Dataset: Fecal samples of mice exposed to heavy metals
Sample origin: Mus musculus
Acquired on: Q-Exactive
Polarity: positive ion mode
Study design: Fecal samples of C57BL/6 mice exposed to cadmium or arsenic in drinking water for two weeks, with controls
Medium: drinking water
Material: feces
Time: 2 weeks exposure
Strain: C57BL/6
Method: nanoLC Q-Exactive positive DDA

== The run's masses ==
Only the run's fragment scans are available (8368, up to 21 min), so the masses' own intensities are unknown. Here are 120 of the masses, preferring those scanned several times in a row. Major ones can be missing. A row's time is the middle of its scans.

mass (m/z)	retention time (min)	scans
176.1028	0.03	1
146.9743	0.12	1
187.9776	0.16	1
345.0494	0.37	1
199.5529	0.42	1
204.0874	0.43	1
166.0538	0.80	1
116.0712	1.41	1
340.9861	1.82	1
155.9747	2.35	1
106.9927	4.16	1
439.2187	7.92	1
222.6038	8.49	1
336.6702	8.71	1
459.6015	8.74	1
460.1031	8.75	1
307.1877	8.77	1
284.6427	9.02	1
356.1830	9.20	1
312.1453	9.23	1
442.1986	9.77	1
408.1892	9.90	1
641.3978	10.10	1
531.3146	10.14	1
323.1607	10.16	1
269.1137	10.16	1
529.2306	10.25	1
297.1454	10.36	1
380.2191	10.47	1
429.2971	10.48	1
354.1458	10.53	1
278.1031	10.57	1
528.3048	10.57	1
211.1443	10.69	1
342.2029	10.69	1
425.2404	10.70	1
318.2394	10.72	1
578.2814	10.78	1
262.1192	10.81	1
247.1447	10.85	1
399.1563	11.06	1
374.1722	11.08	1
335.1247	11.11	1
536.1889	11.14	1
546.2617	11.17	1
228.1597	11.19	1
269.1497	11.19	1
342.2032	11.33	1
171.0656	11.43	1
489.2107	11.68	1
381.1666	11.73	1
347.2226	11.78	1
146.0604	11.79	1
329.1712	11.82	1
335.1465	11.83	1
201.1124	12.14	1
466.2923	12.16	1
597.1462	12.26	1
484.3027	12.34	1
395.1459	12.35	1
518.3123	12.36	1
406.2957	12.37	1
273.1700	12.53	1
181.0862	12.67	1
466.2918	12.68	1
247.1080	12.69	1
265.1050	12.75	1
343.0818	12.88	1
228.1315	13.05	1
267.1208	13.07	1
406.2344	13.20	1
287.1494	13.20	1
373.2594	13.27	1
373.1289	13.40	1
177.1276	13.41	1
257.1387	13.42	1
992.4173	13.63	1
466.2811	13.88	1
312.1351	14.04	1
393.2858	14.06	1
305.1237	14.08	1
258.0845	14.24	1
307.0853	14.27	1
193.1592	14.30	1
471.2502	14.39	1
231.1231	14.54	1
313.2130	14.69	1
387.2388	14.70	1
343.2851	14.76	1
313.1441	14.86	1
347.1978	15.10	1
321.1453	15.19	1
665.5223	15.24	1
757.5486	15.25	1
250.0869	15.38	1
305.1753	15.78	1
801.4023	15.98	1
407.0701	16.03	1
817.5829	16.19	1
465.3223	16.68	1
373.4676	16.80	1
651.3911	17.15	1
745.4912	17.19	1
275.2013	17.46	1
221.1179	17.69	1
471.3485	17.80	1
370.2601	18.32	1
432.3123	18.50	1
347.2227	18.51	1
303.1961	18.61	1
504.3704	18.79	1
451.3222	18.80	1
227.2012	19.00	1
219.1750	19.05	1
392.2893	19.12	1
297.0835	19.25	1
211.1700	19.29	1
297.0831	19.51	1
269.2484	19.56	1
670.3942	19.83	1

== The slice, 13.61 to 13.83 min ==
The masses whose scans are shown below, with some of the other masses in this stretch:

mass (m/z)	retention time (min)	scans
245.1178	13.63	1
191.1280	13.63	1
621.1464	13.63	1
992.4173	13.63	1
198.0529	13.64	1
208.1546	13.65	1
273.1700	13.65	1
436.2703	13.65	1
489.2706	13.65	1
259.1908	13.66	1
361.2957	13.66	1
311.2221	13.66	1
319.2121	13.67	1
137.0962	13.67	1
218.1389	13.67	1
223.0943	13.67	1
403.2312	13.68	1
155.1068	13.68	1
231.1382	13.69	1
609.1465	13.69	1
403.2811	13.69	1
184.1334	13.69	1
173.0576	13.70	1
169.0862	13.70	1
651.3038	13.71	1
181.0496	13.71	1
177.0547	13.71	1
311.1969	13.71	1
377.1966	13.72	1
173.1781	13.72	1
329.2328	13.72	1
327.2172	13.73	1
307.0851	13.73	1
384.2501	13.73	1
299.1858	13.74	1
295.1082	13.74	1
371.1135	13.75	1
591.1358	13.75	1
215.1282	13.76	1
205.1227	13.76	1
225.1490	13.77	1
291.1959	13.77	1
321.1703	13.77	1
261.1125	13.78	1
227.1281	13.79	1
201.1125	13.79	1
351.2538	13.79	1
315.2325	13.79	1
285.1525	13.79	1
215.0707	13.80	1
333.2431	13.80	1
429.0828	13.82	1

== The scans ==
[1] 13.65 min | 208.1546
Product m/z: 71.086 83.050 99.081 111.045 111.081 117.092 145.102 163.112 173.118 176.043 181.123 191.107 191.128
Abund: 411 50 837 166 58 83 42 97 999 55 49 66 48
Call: Tentatively [(2R)-2,3-dihydroxypropyl] hexanoate, CCCCCC(=O)OCC(O)CO (C9H18O4, [M+NH4]+). Likely class: Glycerolipids.
Assigned peaks:
  71.086: C5H11+ loss of C4H11NO4
  83.050: C5H7O+
  99.081: C6H11O+
  111.045: C6H7O2+
  111.081: C7H11O+
  117.092: C6H13O2+ loss of C3H9NO2
  173.118: C9H17O3+ loss of H2O + NH3
  191.128: C9H19O4+ loss of NH3
Structure candidates for C9H18O4 [M+NH4]+, most likely first:
  [(2R)-2,3-dihydroxypropyl] hexanoate, CCCCCC(=O)OCC(O)CO 0.52
  none of these 0.48

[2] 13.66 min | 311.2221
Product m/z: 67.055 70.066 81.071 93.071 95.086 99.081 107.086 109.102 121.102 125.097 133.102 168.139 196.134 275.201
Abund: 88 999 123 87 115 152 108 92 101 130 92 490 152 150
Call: Mass differences fit 2 H2O to 275.201. Low-mass fragments fit 133.102 C10H13+, 125.097 C8H13O+, 121.102 C9H13+, 109.102 C8H13+, 107.086 C8H11+, 99.081 C6H11O+, 95.086 C7H11+, 93.071 C7H9+, 81.071 C6H9+, 70.066 C4H8N+, 67.055 C5H7+. Possible markers: 70.066 (proline immonium).

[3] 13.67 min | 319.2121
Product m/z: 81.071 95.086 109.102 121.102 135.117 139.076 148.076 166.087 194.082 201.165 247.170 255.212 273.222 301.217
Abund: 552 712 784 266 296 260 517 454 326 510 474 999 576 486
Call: Ion formula probably C16H31O6+. This ion alone may not settle the call.
Assigned peaks:
  81.071: C6H9+
  95.086: C7H11+
  109.102: C8H13+
  121.102: C9H13+
  135.117: C10H15+
  139.076: C8H11O2+
  201.165: C15H21+
  247.170: C16H23O2+

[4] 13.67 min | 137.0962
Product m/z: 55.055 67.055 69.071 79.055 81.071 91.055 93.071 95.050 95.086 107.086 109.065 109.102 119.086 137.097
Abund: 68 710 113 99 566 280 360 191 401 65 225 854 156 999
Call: The ion is C9H13O+.
Assigned peaks:
  55.055: C4H7+ loss of C5H6O
  67.055: C5H7+ loss of C4H6O
  69.071: C5H9+ loss of C4H4O
  79.055: C6H7+ loss of C3H6O
  81.071: C6H9+ loss of C3H4O
  91.055: C7H7+ loss of C2H6O
  93.071: C7H9+ loss of C2H4O
  95.050: C6H7O+ loss of C3H6
  95.086: C7H11+ loss of C2H2O
  107.086: C8H11+ loss of CH2O
  109.065: C7H9O+ loss of C2H4
  109.102: C8H13+ loss of CO
  119.086: C9H11+ loss of H2O
  137.097: C9H13O+ (precursor)

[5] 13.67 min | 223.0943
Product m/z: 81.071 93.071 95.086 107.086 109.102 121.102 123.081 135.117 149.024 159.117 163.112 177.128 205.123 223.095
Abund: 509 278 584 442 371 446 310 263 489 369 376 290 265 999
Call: The ion is C10H16NaO4+. This ion alone may not settle the call.
Assigned peaks:
  81.071: C6H9+ loss of C4H7NaO4
  93.071: C7H9+ loss of C3H7NaO4
  95.086: C7H11+ loss of C3H5NaO4
  107.086: C8H11+ loss of C2H5NaO4
  109.102: C8H13+ loss of C2H3NaO4
  121.102: C9H13+ loss of CH3NaO4
  123.081: C8H11O+ loss of C2H5NaO3
  223.095: C10H16NaO4+ (precursor)

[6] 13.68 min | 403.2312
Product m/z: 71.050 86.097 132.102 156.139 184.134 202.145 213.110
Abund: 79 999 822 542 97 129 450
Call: Appears at about the same time as scan 1, and the two masses fit one molecule, C9H18O4, as [M+NH4]+ there and [2M+Na]+ here. From this scan alone: Low-mass fragments fit 86.097 C5H12N+, 71.050 C4H7O+. Possible markers: 86.097 (leucine or isoleucine immonium).

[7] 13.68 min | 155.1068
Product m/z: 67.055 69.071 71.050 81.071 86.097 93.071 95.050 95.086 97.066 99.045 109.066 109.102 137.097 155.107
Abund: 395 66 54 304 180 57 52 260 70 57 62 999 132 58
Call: C9H14O2, seen as [M+H]+: FA 9:2. Compound class: fatty acid.
Assigned peaks:
  67.055: C5H7+ loss of C4H8O2
  69.071: C5H9+ loss of C4H6O2
  71.050: C4H7O+ loss of C5H8O
  81.071: C6H9+ loss of C3H6O2
  93.071: C7H9+ loss of C2H6O2
  95.050: C6H7O+ loss of C3H8O
  95.086: C7H11+ loss of C2H4O2
  97.066: C6H9O+ loss of C3H6O
  99.045: C5H7O2+ loss of C4H8
  109.066: C7H9O+ loss of C2H6O
  109.102: C8H13+ loss of CH2O2
  137.097: C9H13O+ loss of H2O
  155.107: C9H15O2+ (precursor)

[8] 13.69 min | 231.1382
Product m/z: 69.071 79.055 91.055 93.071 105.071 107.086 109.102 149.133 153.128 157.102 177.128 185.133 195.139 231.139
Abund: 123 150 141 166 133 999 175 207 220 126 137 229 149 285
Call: The ion is C15H19O2+.
Assigned peaks:
  69.071: C5H9+ loss of C10H10O2
  79.055: C6H7+ loss of C9H12O2
  91.055: C7H7+ loss of C8H12O2
  93.071: C7H9+ loss of C8H10O2
  105.071: C8H9+ loss of C7H10O2
  107.086: C8H11+ loss of C7H8O2
  109.102: C8H13+ loss of C7H6O2
  149.133: C11H17+ loss of C4H2O2
  157.102: C12H13+ loss of C3H6O2
  177.128: C12H17O+ loss of C3H2O
  185.133: C14H17+ loss of CH2O2
  231.139: C15H19O2+ (precursor)

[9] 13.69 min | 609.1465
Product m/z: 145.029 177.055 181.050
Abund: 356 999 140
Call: Ion formula probably C27H29O16+.
Assigned peaks:
  145.029: C9H5O2+
  177.055: C10H9O3+
  181.050: C9H9O4+

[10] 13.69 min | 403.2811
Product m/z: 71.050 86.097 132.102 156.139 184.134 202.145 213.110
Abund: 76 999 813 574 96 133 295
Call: The ion is C20H39N2O6+. Likely class: Carboxylic acids and derivatives.
Assigned peaks:
  71.050: C4H7O+
  86.097: C5H12N+
  132.102: C6H14NO2+
  156.139: C9H18NO+
  184.134: C10H18NO2+
  202.145: C10H20NO3+
Structure candidates for C10H19NO3 [2M+H]+, most likely first:
  C4:0 N-Acyl Leucine, CCCC(=O)NC(CC(C)C)C(=O)O 0.21
  N-butyryl-isoleucine, CCCC(=O)NC(C(=O)O)C(C)CC 0.14
  2-(butanoylamino)hexanoic acid, CCCCC(NC(=O)CCC)C(=O)O 0.06
  none of these 0.59

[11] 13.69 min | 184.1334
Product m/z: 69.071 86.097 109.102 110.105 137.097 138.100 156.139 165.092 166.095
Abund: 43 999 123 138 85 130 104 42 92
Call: Ion C10H18NO2+, likely [M+H]+ of C10H17NO2; structure open.
Assigned peaks:
  69.071: C5H9+ loss of C5H9NO2
  86.097: C5H12N+ loss of C5H6O2
  109.102: C8H13+ loss of C2H5NO2
  137.097: C9H13O+ loss of CH5NO
  156.139: C9H18NO+ loss of CO

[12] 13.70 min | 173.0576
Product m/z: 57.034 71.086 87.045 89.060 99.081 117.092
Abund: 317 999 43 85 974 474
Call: Ion formula probably C9H10NaO2+. This ion alone may not settle the call. Much of the strong signal is not assigned to this ion.

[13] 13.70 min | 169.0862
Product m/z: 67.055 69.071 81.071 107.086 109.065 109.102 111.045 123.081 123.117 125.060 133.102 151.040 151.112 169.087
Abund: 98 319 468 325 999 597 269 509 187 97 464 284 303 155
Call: Ion C9H13O3+, likely [M+H]+ of C9H12O3; structure open.
Assigned peaks:
  67.055: C5H7+ loss of C4H6O3
  69.071: C5H9+ loss of C4H4O3
  81.071: C6H9+ loss of C3H4O3
  107.086: C8H11+ loss of CH2O3
  109.065: C7H9O+ loss of C2H4O2
  111.045: C6H7O2+ loss of C3H6O
  123.081: C8H11O+ loss of CH2O2
  125.060: C7H9O2+ loss of C2H4O
  169.087: C9H13O3+ (precursor)

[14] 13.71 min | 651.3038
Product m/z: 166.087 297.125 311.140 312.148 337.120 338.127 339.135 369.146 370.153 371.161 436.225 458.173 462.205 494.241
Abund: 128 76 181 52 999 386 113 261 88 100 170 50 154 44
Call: Ion formula probably C34H43N4O9+.
Assigned peaks:
  166.087: C9H12NO2+
  297.125: C17H17N2O3+
  311.140: C18H19N2O3+
  337.120: C19H17N2O4+
  338.127: C19H18N2O4+•
  339.135: C19H19N2O4+
  369.146: C20H21N2O5+
  370.153: C17H24NO8+
  371.161: C20H23N2O5+
  436.225: C25H30N3O4+
  458.173: C26H24N3O5+ loss of C8H19NO4
  462.205: C26H28N3O5+ loss of C8H15NO4
  494.241: C25H36NO9+ loss of C9H7N3

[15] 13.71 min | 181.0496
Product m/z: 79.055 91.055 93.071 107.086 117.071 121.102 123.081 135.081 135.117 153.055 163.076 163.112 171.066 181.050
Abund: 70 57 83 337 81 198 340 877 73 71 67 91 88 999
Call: The ion is C9H9O4+. May be an in-source fragment. Much of the strong signal is not assigned to this ion.

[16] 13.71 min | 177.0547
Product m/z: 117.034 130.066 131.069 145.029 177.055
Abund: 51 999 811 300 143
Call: Ion formula probably C10H9O3+. Much of the strong signal is not assigned to this ion.

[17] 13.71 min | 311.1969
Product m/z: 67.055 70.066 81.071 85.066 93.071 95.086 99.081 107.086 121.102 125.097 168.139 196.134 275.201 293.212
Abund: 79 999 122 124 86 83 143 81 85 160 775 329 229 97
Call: Ion C16H27N2O4+, likely [M+H]+ of C16H26N2O4; structure open. Likely class: Carboxylic acids and derivatives.
Assigned peaks:
  67.055: C5H7+
  70.066: C4H8N+
  81.071: C6H9+
  85.066: C5H9O+
  93.071: C7H9+
  95.086: C7H11+
  99.081: C6H11O+
  107.086: C8H11+
  121.102: C9H13+ loss of C7H14N2O4
  125.097: C8H13O+ loss of C8H14N2O3
  168.139: C10H18NO+ loss of C6H9NO3
  196.134: C11H18NO2+ loss of C5H9NO2
Structure candidates for C16H26N2O4 [M+H]+, most likely first:
  CCCCCC(=O)N1CCCC1C(=O)N1CCCC1C(=O)O (in silico) 0.16
  none of these 0.84

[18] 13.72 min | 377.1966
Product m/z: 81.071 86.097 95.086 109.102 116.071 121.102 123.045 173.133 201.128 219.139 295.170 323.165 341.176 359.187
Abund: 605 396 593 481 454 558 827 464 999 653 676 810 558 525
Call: Mass differences fit H2O to 359.187, 2 H2O to 341.176, 3 H2O to 323.165. Low-mass fragments fit 173.133 C13H17+, 123.045 C7H7O2+, 121.102 C9H13+, 116.071 C5H10NO2+, 109.102 C8H13+, 95.086 C7H11+, 86.097 C5H12N+, 81.071 C6H9+. Possible markers: 86.097 (leucine or isoleucine immonium).

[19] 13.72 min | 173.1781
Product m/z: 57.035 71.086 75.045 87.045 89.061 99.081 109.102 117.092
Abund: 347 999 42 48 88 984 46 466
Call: Not annotated.

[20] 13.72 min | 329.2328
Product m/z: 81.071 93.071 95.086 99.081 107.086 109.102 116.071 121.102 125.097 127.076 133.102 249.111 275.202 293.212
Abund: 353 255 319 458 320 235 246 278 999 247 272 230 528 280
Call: The ion is C18H33O5+.
Assigned peaks:
  81.071: C6H9+
  93.071: C7H9+
  95.086: C7H11+
  99.081: C6H11O+
  107.086: C8H11+
  109.102: C8H13+
  121.102: C9H13+
  125.097: C8H13O+
  127.076: C7H11O2+
  133.102: C10H13+
  275.202: C18H27O2+ loss of 3 H2O
  293.212: C18H29O3+ loss of 2 H2O

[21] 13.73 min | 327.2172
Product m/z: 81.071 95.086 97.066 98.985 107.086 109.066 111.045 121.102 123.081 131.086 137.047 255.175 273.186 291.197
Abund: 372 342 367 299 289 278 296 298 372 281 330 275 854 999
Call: Ion C18H31O5+, likely [M+H]+ of C18H30O5; structure open.
Assigned peaks:
  81.071: C6H9+
  95.086: C7H11+
  97.066: C6H9O+
  107.086: C8H11+
  109.066: C7H9O+
  111.045: C6H7O2+
  121.102: C9H13+
  123.081: C8H11O+
  131.086: C10H11+
  255.175: C18H23O+
  273.186: C18H25O2+ loss of 3 H2O
  291.197: C18H27O3+ loss of 2 H2O

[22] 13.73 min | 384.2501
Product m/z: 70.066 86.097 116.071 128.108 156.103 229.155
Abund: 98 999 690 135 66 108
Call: Ion C19H34N3O5+, likely [M+H]+ of C19H33N3O5; structure open. Likely class: Carboxylic acids and derivatives.
Assigned peaks:
  70.066: C4H8N+
  86.097: C5H12N+
  116.071: C5H10NO2+
  128.108: C7H14NO+
  156.103: C8H14NO2+
  229.155: C11H21N2O3+ loss of C8H13NO2
Structure candidates for C19H33N3O5 [M+H]+, most likely first:
  CCC(C)C(NC(C)=O)C(=O)NC(C(=O)N1CCCC1C(=O)O)C(C)CC (in silico) 0.06
  CCC(C)C(NC(C)=O)C(=O)NC(CC(C)C)C(=O)N1CCCC1C(=O)O (in silico) 0.05
  none of these 0.89

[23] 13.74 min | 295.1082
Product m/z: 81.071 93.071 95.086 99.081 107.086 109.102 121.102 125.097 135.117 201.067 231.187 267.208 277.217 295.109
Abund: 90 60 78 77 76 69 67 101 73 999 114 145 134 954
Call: Formula candidates: C14H19ClF3O+, score 0.70; C17H15N2O3+, score 0.29. If C14H19ClF3O+: assigned product ions: 201.067 C8H13ClF3+, 135.117 C10H15+, 125.097 C8H13O+, 121.102 C9H13+, 109.102 C8H13+, 107.086 C8H11+, 99.081 C6H11O+, 95.086 C7H11+, 81.071 C6H9+.

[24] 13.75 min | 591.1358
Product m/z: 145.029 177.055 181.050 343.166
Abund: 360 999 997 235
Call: Ion formula probably C27H27O15+. This ion alone may not settle the call.
Assigned peaks:
  145.029: C9H5O2+
  177.055: C10H9O3+
  181.050: C9H9O4+

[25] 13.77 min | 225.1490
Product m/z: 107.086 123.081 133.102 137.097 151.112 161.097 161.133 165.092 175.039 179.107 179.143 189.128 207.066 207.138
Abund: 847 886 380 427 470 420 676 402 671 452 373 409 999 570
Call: Ion C13H21O3+, likely [M+H]+ of C13H20O3; structure open.
Assigned peaks:
  107.086: C8H11+ loss of C5H10O3
  123.081: C8H11O+ loss of C5H10O2
  133.102: C10H13+ loss of C3H8O3
  137.097: C9H13O+ loss of C4H8O2
  151.112: C10H15O+ loss of C3H6O2
  161.097: C11H13O+
  161.133: C12H17+ loss of CH2O2 + H2O
  165.092: C10H13O2+ loss of C3H8O
  179.107: C11H15O2+ loss of C2H6O
  179.143: C12H19O+ loss of CH2O2
  189.128: C13H17O+ loss of 2 H2O
  207.138: C13H19O2+ loss of H2O

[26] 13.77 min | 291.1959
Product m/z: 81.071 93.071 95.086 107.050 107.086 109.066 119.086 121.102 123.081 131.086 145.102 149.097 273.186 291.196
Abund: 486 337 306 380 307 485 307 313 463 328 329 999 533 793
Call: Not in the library, but it fragments like FA 18:4;O offset by -2.0157 = -H2. So [M+H]+ of C18H26O3. Most simply two fewer hydrogens (one more ring or double bond), position undetermined. The scaffold is a hypothesis.
Assigned peaks:
  81.071: C6H9+
  93.071: C7H9+ loss of C11H18O3
  95.086: C7H11+ loss of C11H16O3
  107.050: C7H7O+ loss of C11H20O2
  107.086: C8H11+ loss of C10H16O3
  109.066: C7H9O+ loss of C11H18O2
  119.086: C9H11+ loss of C9H16O3
  121.102: C9H13+ loss of C9H14O3
  123.081: C8H11O+ loss of C10H16O2
  131.086: C10H11+ loss of C8H16O3
  145.102: C11H13+ loss of C7H14O3
  149.097: C10H13O+ loss of C8H14O2
  273.186: C18H25O2+ loss of H2O
  291.196: C18H27O3+ (precursor)

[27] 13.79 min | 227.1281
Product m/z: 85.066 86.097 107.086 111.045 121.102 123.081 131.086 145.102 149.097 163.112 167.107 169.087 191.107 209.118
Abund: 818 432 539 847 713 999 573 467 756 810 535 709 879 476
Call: Mass differences fit H2O to 209.118, 2 H2O to 191.107, C2H4O2 to 167.107, CH2O2 + H2O to 163.112. Low-mass fragments fit 123.081 C8H11O+, 121.102 C9H13+, 111.045 C6H7O2+, 107.086 C8H11+, 86.097 C5H12N+, 85.066 C5H9O+. Possible markers: 86.097 (leucine or isoleucine immonium).

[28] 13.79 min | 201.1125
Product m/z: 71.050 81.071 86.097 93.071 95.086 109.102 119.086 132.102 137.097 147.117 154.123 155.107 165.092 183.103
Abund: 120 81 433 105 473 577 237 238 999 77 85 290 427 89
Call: Mass differences fit 2 H2O to 165.092, CH2O2 to 155.107, CH2O2 + H2O to 137.097. Low-mass fragments fit 147.117 C11H15+, 109.102 C8H13+, 95.086 C7H11+, 93.071 C7H9+, 81.071 C6H9+, 71.050 C4H7O+.

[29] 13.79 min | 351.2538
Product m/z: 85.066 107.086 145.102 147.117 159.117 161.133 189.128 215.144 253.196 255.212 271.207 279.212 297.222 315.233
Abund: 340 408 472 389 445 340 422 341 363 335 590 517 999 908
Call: Level 3: related to the [M+H]+ ion of cholic acid, CC(CCC(=O)O)C1CCC2C3C(O)CC4CC(O)CCC4(C)C3CC(O)C12C, with -C3H6O (-58.0419 Da). That gives C21H34O4 ([M+H]+). The formula is firmer than the structure.
Assigned peaks:
  107.086: C8H11+
  145.102: C11H13+
  147.117: C11H15+
  159.117: C12H15+ loss of C9H20O4
  161.133: C12H17+ loss of C9H18O4
  189.128: C13H17O+ loss of C8H18O3
  279.212: C21H27+
  297.222: C21H29O+ loss of 3 H2O
  315.233: C21H31O2+ loss of 2 H2O

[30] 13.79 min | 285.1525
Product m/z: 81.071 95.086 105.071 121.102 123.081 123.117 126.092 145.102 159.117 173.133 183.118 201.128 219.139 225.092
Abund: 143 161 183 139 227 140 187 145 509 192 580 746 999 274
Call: Ion C15H25O3S+, likely [M+H]+ of C15H24O3S; structure open.
Assigned peaks:
  81.071: C6H9+
  95.086: C7H11+ loss of C8H14O3S
  105.071: C8H9+ loss of C7H16O3S
  121.102: C9H13+ loss of C6H12O3S
  123.081: C8H11O+ loss of C7H14O2S
  123.117: C9H15+ loss of C6H10O3S
  145.102: C11H13+
  159.117: C12H15+
  173.133: C13H17+
  183.118: C14H15+
  201.128: C14H17O+
  219.139: C14H19O2+
Structure candidates for C15H24O3S [M+H]+, most likely first:
  CSCC1C2CCC(O2)C1CC=CCCCC(=O)O 0.19
  none of these 0.81

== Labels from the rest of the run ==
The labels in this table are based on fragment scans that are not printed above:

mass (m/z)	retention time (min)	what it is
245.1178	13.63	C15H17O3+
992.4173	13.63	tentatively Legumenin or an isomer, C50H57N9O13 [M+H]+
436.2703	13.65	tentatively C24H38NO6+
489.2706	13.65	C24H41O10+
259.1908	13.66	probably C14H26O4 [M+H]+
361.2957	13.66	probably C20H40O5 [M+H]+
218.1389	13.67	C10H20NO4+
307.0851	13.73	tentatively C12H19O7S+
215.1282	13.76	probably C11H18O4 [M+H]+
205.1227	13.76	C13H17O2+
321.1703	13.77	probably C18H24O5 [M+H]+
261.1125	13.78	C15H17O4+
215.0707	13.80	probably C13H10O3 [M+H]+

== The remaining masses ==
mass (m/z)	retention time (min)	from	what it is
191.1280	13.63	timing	probably [M+H]+ of the molecule that gives 208.1546 (tentatively [(2R)-2,3-dihydroxypropyl] hexanoate)
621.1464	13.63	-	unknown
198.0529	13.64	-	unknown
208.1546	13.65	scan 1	tentatively [(2R)-2,3-dihydroxypropyl] hexanoate, C9H18O4 [M+NH4]+
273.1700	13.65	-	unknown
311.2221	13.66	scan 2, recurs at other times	unknown (perhaps background, or a peak's tail)
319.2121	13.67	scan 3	tentatively C16H31O6+
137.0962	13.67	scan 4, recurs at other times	C9H13O+ (perhaps background, or a peak's tail)
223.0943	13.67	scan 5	probably C10H16NaO4+
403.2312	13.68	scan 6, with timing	probably [2M+Na]+ of the molecule that gives 208.1546 (tentatively [(2R)-2,3-dihydroxypropyl] hexanoate)
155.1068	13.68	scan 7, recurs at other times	putatively FA 9:2, C9H14O2 [M+H]+ (perhaps background, or a peak's tail)
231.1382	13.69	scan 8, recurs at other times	C15H19O2+ (perhaps background, or a peak's tail)
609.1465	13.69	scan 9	tentatively C27H29O16+
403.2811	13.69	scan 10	C20H39N2O6+
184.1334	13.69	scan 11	probably C10H17NO2 [M+H]+
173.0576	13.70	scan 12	tentatively C9H10NaO2+ (the spectrum may be mixed)
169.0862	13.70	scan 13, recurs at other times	probably C9H12O3 [M+H]+ (perhaps background, or a peak's tail)
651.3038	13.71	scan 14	tentatively C34H43N4O9+
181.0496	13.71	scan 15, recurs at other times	probably C9H9O4+ (the spectrum may be mixed) (perhaps background, or a peak's tail)
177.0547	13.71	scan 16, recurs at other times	tentatively C10H9O3+ (the spectrum may be mixed) (perhaps background, or a peak's tail)
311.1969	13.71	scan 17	probably C16H26N2O4 [M+H]+
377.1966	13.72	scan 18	unknown
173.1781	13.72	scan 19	unknown
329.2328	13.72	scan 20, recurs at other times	C18H33O5+ (perhaps background, or a peak's tail)
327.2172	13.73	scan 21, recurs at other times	probably C18H30O5 [M+H]+ (perhaps background, or a peak's tail)
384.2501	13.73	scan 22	probably C19H33N3O5 [M+H]+
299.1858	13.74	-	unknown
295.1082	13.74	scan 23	unknown
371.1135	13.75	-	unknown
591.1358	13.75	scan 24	tentatively C27H27O15+
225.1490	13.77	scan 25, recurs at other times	probably C13H20O3 [M+H]+ (perhaps background, or a peak's tail)
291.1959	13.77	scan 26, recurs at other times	probably C18H26O3 [M+H]+ (perhaps background, or a peak's tail)
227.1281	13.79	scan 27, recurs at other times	unknown (perhaps background, or a peak's tail)
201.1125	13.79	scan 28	unknown
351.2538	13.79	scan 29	probably C21H34O4 [M+H]+
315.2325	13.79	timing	probably [M+H-2H2O]+ of the molecule that gives 351.2538 (C21H34O4)
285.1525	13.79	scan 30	probably C15H24O3S [M+H]+
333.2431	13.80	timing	probably [M+H-H2O]+ of the molecule that gives 351.2538 (C21H34O4)
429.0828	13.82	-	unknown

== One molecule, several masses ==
- At 13.65 min, 3 masses probably come from one molecule, tentatively [(2R)-2,3-dihydroxypropyl] hexanoate (C9H18O4): 208.1546 [M+NH4]+, 191.1280 [M+H]+ and 403.2312 [2M+Na]+.
- At 13.79 min, 3 masses probably come from one molecule, C21H34O4: 351.2538 [M+H]+, 333.2431 [M+H-H2O]+ and 315.2325 [M+H-2H2O]+.